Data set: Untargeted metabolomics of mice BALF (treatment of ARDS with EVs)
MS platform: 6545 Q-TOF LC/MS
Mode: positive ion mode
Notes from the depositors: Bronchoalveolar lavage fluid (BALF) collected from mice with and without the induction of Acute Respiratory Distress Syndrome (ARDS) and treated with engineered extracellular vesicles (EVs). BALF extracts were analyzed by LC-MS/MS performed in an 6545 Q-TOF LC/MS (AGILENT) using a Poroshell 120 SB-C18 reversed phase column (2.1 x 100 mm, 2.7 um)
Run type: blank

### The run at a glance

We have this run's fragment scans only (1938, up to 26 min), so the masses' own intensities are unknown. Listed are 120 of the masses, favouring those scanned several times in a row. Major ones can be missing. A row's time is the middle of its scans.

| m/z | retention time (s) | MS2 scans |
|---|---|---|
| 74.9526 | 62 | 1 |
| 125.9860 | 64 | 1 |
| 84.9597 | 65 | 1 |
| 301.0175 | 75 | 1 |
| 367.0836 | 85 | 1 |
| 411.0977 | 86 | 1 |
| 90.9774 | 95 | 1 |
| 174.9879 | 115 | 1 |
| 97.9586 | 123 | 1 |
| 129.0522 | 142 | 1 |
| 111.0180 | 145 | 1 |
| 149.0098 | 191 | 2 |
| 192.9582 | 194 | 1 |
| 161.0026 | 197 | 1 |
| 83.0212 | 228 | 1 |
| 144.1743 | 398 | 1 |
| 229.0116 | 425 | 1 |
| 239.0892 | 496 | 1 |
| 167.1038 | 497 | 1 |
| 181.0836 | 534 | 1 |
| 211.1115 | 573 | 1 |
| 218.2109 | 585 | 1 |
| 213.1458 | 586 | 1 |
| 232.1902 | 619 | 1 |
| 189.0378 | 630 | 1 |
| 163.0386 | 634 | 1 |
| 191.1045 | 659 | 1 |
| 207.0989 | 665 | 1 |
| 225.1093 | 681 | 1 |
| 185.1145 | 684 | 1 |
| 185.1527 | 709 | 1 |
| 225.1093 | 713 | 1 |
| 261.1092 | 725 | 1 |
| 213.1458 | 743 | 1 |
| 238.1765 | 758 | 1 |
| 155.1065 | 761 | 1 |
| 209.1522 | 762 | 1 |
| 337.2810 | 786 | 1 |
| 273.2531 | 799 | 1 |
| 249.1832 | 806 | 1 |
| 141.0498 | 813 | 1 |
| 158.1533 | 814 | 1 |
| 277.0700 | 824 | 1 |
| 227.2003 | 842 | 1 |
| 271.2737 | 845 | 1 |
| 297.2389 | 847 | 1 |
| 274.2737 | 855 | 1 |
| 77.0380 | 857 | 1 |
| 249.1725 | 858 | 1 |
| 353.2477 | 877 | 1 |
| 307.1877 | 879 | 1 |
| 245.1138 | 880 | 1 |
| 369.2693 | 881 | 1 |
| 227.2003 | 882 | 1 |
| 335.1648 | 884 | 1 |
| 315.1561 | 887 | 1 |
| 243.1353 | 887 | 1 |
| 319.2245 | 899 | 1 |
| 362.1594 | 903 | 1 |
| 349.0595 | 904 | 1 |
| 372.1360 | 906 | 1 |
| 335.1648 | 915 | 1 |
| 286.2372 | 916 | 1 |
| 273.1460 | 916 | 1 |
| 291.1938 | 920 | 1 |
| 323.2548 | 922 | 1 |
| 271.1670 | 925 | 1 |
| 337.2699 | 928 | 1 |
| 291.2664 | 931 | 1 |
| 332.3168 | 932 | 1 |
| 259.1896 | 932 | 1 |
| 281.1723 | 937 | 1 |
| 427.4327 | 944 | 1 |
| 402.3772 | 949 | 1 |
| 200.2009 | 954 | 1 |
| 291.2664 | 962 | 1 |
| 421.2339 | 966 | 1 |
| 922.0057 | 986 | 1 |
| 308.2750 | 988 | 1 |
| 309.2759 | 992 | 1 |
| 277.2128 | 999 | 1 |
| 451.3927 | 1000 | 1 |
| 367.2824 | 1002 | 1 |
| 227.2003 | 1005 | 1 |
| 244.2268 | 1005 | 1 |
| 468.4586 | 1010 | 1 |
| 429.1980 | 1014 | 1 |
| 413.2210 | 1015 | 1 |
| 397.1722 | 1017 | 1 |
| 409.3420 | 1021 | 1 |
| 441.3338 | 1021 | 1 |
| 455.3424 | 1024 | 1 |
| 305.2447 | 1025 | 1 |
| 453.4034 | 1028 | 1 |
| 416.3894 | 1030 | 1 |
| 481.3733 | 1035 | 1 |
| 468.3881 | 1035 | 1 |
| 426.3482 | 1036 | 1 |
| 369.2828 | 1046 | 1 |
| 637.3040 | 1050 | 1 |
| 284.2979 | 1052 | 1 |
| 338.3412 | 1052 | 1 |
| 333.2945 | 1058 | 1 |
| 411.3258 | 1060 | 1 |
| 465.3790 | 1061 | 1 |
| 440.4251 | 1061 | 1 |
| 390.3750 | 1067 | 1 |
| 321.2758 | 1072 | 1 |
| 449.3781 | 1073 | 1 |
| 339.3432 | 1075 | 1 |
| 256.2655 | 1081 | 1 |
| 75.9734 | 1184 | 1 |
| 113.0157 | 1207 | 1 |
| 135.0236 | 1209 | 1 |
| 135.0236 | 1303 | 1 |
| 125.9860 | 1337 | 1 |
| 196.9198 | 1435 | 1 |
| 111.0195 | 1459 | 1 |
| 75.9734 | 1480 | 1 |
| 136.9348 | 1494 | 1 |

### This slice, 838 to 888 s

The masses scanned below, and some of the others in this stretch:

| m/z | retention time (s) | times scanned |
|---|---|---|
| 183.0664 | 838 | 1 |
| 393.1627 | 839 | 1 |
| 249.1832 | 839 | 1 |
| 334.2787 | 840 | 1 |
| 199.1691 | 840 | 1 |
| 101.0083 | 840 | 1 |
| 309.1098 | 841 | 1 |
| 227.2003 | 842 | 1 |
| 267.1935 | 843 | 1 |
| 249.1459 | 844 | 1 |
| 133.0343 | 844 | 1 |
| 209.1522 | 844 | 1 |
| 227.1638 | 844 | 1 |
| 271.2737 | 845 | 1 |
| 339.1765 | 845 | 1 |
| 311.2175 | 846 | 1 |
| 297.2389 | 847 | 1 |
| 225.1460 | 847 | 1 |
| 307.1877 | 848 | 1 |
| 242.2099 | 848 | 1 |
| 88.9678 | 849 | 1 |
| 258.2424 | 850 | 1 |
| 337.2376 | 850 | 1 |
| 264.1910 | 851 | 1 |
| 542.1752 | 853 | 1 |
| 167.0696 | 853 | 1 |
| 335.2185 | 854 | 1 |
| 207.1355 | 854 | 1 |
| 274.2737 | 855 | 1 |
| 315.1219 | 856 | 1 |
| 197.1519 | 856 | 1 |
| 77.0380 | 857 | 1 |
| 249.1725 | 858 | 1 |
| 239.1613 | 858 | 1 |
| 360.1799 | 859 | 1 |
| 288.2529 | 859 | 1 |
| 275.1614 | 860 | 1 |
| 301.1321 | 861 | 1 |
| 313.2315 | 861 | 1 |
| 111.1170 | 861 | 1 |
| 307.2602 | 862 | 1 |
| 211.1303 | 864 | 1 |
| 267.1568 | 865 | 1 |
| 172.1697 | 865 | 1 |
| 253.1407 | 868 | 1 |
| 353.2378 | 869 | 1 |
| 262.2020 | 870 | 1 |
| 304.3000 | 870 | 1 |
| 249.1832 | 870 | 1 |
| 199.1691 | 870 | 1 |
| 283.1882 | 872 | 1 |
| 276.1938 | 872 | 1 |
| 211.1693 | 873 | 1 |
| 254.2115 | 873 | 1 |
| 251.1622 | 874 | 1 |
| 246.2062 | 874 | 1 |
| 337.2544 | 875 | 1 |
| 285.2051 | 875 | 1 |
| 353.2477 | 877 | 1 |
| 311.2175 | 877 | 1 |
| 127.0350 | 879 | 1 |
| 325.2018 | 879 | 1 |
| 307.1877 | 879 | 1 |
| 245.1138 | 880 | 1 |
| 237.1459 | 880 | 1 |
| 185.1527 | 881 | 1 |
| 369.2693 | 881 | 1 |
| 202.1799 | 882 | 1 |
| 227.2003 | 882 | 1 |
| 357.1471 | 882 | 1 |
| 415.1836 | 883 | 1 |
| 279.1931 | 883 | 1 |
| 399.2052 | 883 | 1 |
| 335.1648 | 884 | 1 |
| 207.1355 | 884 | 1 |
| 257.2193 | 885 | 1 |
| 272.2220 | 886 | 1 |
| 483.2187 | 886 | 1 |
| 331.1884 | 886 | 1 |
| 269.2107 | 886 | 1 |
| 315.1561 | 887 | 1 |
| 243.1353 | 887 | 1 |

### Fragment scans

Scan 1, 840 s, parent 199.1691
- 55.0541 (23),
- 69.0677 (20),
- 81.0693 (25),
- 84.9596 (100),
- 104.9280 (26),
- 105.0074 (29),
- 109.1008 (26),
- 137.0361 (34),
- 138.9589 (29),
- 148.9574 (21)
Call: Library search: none. No formula scored well.

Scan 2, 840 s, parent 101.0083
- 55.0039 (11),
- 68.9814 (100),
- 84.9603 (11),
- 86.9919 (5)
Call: Reads as inorganic or metal-containing ion.

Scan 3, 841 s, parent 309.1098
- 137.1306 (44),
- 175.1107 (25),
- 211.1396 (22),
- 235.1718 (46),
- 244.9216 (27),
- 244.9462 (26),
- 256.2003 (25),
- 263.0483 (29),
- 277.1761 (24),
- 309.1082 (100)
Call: Best ion formula, uncertain: C17H18NaO4+. Another ion of the same compound would help confirm this.

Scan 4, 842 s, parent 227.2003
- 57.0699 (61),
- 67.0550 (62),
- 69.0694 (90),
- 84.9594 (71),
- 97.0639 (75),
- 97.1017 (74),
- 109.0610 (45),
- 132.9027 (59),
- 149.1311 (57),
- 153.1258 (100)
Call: Best ion formula, uncertain: C14H27O2+. Some main peaks are unassigned, so the spectrum may be mixed.

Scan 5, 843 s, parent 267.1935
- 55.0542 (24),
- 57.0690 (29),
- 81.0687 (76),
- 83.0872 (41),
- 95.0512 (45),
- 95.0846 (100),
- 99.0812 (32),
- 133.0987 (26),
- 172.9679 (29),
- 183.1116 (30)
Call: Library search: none. No formula scored well.

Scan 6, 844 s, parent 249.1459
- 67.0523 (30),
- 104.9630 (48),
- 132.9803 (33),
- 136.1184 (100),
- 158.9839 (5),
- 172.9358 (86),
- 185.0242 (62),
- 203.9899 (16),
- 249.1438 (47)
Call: Best ion formula, uncertain: C13H22NaO3+. A better scan would help confirm this. Some main peaks are unassigned, so the spectrum may be mixed.

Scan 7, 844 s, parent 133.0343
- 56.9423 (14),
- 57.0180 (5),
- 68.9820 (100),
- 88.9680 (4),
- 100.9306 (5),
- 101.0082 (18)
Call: Likely magnesium adduct ion: MgC3H9O4+.

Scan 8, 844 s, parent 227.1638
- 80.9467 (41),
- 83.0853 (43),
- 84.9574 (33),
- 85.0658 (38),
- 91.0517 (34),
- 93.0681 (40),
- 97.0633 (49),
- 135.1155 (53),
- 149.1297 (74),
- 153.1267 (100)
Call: Best ion formula, uncertain: C13H23O3+. Some main peaks are unassigned, so the spectrum may be mixed.

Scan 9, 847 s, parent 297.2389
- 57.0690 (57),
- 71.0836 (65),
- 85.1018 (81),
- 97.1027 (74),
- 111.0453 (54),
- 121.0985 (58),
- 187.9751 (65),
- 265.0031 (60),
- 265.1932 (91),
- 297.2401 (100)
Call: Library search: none. No formula scored well.

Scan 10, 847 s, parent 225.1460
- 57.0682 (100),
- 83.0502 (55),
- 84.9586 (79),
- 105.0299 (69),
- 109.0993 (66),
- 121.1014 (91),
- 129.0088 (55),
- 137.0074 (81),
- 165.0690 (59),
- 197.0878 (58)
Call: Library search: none. No formula scored well.

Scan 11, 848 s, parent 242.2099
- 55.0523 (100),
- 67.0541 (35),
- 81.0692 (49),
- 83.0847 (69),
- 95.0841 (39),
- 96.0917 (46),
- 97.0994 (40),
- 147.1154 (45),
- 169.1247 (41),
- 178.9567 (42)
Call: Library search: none. No formula scored well.

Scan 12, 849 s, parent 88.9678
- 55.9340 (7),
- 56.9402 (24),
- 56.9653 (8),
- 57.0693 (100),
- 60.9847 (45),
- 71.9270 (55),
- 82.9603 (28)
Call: Reads as inorganic or metal-containing ion. A better scan would help confirm this.

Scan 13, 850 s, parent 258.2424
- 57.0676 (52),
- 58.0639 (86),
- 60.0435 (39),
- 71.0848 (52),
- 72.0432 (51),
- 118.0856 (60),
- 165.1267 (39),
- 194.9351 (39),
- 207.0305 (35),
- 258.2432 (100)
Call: Best ion formula, uncertain: C15H32NO2+. Some main peaks are unassigned, so the spectrum may be mixed.

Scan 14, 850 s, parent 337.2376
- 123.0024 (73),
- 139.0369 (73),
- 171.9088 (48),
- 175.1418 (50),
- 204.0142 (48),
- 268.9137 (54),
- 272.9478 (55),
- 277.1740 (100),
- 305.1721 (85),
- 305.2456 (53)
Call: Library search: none. No formula scored well.

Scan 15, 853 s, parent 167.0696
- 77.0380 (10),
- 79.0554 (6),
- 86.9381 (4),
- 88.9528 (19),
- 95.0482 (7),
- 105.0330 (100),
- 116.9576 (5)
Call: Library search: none. Ranked ion formulas (unconfirmed): C9H11O3+ 0.51. If right, neutral C9H10O3, [M+H]+. Assuming C9H11O3+: assigned product ions: 105.0330 C7H5O+, 95.0482 C6H7O+, 79.0554 C6H7+, 77.0380 C6H5+.

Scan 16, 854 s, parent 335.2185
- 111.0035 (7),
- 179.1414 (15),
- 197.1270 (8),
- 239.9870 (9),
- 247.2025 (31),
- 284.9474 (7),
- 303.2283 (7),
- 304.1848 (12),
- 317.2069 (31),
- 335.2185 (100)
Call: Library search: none. No formula scored well. Neutral losses: H2O to 317.2069.

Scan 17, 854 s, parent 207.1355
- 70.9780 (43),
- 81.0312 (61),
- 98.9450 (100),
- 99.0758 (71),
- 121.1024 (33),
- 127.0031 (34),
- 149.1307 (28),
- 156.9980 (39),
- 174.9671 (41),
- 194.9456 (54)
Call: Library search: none. No formula scored well.

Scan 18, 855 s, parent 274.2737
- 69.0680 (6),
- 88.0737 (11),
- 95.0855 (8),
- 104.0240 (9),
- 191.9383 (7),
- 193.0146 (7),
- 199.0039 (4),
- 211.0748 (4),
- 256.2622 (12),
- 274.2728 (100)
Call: Best ion formula, uncertain: C16H36NO2+.

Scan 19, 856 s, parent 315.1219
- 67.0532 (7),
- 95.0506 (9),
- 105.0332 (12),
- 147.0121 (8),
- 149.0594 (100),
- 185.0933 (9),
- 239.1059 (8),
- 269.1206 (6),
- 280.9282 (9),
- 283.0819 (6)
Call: C18H19O5+; most likely C18H18O5 as [M+H]+. No structure assigned. A better scan would help confirm this.
Ranked candidates for C18H18O5 [M+H]+:
- Diethylene glycol dibenzoate, O=C(OCCOCCOC(=O)c1ccccc1)c1ccccc1, p=30%
- not listed, p=70%
Peaks:
- 67.0532 C5H7+
- 95.0506 C6H7O+
- 105.0332 C7H5O+
- 149.0594 C9H9O2+
- 239.1059 C16H15O2+ (C2H4O3 lost)

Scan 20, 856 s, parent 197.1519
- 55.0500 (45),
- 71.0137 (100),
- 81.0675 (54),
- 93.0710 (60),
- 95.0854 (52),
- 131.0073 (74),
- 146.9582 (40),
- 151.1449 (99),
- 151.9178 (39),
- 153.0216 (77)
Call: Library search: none. No formula scored well. Neutral losses: CH2O2 to 151.1449.

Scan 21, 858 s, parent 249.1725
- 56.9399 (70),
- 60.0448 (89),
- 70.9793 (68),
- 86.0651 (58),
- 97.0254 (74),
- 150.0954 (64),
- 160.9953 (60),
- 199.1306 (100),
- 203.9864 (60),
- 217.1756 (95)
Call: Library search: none. No formula scored well.

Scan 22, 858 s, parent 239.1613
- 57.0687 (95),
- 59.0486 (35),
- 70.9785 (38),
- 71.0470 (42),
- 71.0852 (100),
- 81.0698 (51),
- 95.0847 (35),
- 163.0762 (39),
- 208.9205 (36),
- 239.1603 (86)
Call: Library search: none. No formula scored well.

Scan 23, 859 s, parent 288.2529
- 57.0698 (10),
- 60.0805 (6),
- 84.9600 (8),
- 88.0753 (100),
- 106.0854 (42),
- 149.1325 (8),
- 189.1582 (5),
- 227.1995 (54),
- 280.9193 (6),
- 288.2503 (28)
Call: [M+H]+ of C16H33NO3; a weak lead is Lauryl diethanolamide, CCCCCCCCCCCC(=O)N(CCO)CCO or something close to it.
Peaks:
- 57.0698 C4H9+
- 60.0805 C3H10N+
- 88.0753 C4H10NO+
- 106.0854 C4H12NO2+
- 149.1325 C11H17+
- 227.1995 C14H27O2+ (C2H7NO lost)

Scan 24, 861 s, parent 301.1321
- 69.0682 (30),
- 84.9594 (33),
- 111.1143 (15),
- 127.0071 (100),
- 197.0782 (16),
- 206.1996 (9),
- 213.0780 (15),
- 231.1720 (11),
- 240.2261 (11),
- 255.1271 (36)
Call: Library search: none. No formula scored well. Neutral losses: CH2O2 to 255.1271.

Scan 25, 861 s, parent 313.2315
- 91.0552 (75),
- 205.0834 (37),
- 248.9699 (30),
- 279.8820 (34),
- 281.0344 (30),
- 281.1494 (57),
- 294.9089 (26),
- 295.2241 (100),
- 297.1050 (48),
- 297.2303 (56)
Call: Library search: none. No formula scored well.

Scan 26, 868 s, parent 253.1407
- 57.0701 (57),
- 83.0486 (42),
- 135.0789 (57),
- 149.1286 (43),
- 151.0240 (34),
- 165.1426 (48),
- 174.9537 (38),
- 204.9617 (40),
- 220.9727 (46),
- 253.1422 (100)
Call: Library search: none. No formula scored well.

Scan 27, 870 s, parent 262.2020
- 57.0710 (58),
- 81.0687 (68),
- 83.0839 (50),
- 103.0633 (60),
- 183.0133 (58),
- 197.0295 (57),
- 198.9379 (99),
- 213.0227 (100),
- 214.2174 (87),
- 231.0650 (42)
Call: Best ion formula, uncertain: C13H28NO4+. Some main peaks are unassigned, so the spectrum may be mixed.

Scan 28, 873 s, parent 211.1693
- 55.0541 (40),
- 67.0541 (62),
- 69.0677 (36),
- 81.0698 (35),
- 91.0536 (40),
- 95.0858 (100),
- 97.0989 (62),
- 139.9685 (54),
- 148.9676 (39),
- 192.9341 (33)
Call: The ion is C13H23O2+. Some main peaks are unassigned, so the spectrum may be mixed.

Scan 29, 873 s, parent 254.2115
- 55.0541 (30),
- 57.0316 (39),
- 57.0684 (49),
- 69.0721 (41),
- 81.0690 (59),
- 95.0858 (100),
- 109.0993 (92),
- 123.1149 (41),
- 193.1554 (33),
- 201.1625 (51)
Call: The ion is C15H28NO2+. Some main peaks are unassigned, so the spectrum may be mixed.

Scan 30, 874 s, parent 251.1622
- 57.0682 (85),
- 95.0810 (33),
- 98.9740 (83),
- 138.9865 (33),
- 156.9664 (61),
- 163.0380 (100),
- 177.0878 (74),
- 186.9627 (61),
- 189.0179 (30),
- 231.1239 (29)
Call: Best ion formula, uncertain: C13H24NaO3+. Another ion of the same compound would help confirm this. Some main peaks are unassigned, so the spectrum may be mixed.

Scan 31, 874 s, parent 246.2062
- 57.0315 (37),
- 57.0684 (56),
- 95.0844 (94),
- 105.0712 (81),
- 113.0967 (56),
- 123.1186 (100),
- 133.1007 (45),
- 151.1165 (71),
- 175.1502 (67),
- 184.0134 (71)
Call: Best ion formula, uncertain: C13H28NO3+. Some main peaks are unassigned, so the spectrum may be mixed.

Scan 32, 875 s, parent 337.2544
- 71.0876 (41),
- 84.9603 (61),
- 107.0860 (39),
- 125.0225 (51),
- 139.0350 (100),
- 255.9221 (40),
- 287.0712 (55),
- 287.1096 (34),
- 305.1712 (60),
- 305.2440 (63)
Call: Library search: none. No formula scored well.

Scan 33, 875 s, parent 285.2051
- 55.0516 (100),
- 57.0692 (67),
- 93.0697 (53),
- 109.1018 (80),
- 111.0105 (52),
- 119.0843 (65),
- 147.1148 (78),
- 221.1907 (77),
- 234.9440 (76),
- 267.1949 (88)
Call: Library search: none. No formula scored well. Neutral losses: H2O to 267.1949.

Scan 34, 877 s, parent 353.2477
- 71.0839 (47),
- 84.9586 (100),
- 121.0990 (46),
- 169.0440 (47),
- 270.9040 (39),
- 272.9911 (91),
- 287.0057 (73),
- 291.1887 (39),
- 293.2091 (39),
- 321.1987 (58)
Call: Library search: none. No formula scored well.

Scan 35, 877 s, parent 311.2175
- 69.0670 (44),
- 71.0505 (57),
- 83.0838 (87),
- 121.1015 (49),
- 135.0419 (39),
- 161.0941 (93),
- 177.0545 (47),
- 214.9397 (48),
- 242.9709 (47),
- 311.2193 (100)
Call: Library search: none. No formula scored well.

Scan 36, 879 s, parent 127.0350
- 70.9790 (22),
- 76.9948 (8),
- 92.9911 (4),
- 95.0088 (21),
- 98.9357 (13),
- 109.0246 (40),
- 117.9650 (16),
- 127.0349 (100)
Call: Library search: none. No formula scored well. Neutral losses: H2O to 109.0246, CH4O to 95.0088.

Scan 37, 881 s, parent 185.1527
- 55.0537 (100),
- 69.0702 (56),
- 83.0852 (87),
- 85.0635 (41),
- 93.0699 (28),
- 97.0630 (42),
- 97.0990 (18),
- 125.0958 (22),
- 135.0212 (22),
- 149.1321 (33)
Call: Best ion formula, uncertain: C11H21O2+. Another ion of the same compound would help confirm this.
Peaks:
- 55.0537 C4H7+
- 69.0702 C5H9+
- 83.0852 C6H11+
- 93.0699 C7H9+
- 125.0958 C8H13O+ (C3H8O lost)
- 149.1321 C11H17+ (2 H2O lost)

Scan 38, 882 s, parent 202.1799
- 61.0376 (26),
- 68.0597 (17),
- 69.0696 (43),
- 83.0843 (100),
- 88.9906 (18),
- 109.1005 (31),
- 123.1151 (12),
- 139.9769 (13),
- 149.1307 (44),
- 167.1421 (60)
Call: The ion is C11H24NO2+.

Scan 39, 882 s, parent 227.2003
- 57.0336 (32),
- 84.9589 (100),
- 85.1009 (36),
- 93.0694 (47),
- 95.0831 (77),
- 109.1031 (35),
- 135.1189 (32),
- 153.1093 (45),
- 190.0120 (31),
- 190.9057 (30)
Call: Best ion formula, uncertain: C14H27O2+. The call may need more than this one scan. Some main peaks are unassigned, so the spectrum may be mixed.

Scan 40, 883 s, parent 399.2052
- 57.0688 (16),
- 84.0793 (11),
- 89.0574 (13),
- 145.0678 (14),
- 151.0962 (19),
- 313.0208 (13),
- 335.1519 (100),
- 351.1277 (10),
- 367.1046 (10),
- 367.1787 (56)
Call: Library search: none. Ranked ion formulas (unconfirmed): C21H27N4O4+ 0.10. Neutral losses: CH4O to 367.1787.

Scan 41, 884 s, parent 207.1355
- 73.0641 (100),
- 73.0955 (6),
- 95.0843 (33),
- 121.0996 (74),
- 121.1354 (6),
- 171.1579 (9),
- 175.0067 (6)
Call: Best ion formula, uncertain: C11H20NaO2+.
Ranked candidates for C11H20O2 [M+Na]+:
- 2-Hexenyl 2-methylbutyrate, CCCC=CCOC(=O)C(C)CC, p=45%
- not listed, p=55%
Peaks:
- 73.0641 C4H9O+

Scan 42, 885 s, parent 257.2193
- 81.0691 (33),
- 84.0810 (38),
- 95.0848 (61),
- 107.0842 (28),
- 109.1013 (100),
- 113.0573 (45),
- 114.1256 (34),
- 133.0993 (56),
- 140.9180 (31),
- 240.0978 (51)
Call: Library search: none. No formula scored well.

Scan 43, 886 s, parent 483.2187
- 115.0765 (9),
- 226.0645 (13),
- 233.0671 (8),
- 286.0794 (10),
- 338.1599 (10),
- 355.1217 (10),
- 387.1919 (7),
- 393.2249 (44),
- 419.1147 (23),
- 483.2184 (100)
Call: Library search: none. No formula scored well.

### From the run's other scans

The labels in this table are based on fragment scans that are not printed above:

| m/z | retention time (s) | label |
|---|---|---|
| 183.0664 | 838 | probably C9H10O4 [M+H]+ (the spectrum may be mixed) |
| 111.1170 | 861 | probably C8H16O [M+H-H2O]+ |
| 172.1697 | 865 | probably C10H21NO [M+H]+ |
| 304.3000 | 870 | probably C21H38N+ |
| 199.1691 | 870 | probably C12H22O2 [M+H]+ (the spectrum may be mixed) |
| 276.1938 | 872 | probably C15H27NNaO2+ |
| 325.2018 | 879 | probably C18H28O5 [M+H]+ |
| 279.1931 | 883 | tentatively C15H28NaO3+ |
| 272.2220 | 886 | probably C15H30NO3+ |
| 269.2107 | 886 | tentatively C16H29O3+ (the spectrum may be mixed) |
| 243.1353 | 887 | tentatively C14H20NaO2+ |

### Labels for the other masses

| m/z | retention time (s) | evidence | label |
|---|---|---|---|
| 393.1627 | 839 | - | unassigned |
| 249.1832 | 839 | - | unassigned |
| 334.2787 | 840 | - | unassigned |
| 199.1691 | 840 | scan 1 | unassigned |
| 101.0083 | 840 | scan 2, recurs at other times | probably an inorganic or metal-containing ion (perhaps background, or a peak's tail) |
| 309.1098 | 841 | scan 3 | tentatively C17H18NaO4+ |
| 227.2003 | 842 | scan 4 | tentatively C14H27O2+ (the spectrum may be mixed) |
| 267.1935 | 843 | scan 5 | unassigned |
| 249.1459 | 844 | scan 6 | tentatively C13H22NaO3+ (the spectrum may be mixed) |
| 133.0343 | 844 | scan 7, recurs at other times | probably a magnesium adduct ion (perhaps background, or a peak's tail) |
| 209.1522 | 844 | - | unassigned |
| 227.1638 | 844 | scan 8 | tentatively C13H23O3+ (the spectrum may be mixed) |
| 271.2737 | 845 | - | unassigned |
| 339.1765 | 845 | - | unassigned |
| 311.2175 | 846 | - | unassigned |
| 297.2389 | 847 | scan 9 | unassigned |
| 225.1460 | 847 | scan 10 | unassigned |
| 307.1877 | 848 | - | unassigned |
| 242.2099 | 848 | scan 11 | unassigned |
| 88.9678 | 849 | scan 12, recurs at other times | probably an inorganic or metal-containing ion (perhaps background, or a peak's tail) |
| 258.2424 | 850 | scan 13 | tentatively C15H32NO2+ (the spectrum may be mixed) |
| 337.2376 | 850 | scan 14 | unassigned |
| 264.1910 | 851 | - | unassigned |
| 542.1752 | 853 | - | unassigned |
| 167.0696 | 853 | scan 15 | unassigned |
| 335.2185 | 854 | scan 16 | unassigned |
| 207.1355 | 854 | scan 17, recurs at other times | unassigned (perhaps background, or a peak's tail) |
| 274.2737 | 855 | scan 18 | tentatively C16H36NO2+ |
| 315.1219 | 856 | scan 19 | probably C18H18O5 [M+H]+ |
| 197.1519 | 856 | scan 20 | unassigned |
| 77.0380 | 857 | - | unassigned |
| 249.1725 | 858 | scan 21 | unassigned |
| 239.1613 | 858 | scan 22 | unassigned |
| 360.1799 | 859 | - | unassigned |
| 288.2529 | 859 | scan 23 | tentatively Lauryl diethanolamide or an isomer, C16H33NO3 [M+H]+, usually a lab contaminant |
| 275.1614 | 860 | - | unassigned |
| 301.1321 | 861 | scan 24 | unassigned |
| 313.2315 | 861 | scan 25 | unassigned |
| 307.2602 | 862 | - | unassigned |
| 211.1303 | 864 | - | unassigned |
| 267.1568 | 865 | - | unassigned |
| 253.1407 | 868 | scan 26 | unassigned |
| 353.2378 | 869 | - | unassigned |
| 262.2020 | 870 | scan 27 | tentatively C13H28NO4+ (the spectrum may be mixed) |
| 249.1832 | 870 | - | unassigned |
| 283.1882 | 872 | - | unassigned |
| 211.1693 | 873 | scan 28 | probably C13H23O2+ (the spectrum may be mixed) |
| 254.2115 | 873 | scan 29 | probably C15H28NO2+ (the spectrum may be mixed) |
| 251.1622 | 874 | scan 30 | tentatively C13H24NaO3+ (the spectrum may be mixed) |
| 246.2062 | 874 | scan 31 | tentatively C13H28NO3+ (the spectrum may be mixed) |
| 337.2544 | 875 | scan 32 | unassigned |
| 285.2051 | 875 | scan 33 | unassigned |
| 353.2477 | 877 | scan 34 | unassigned |
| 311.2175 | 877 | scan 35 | unassigned |
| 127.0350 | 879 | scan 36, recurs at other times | unassigned (perhaps background, or a peak's tail) |
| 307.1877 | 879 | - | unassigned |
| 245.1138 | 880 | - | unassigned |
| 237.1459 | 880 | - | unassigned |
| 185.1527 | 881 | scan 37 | tentatively C11H21O2+ |
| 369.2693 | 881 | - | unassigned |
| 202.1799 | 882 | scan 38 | probably C11H24NO2+ |
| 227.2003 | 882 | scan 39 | tentatively C14H27O2+ (the spectrum may be mixed) |
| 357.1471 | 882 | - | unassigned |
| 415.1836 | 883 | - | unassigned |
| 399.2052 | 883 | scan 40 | unassigned |
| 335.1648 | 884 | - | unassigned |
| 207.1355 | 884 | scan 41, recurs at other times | tentatively C11H20NaO2+ (perhaps background, or a peak's tail) |
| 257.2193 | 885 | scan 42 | unassigned |
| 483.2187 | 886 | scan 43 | unassigned |
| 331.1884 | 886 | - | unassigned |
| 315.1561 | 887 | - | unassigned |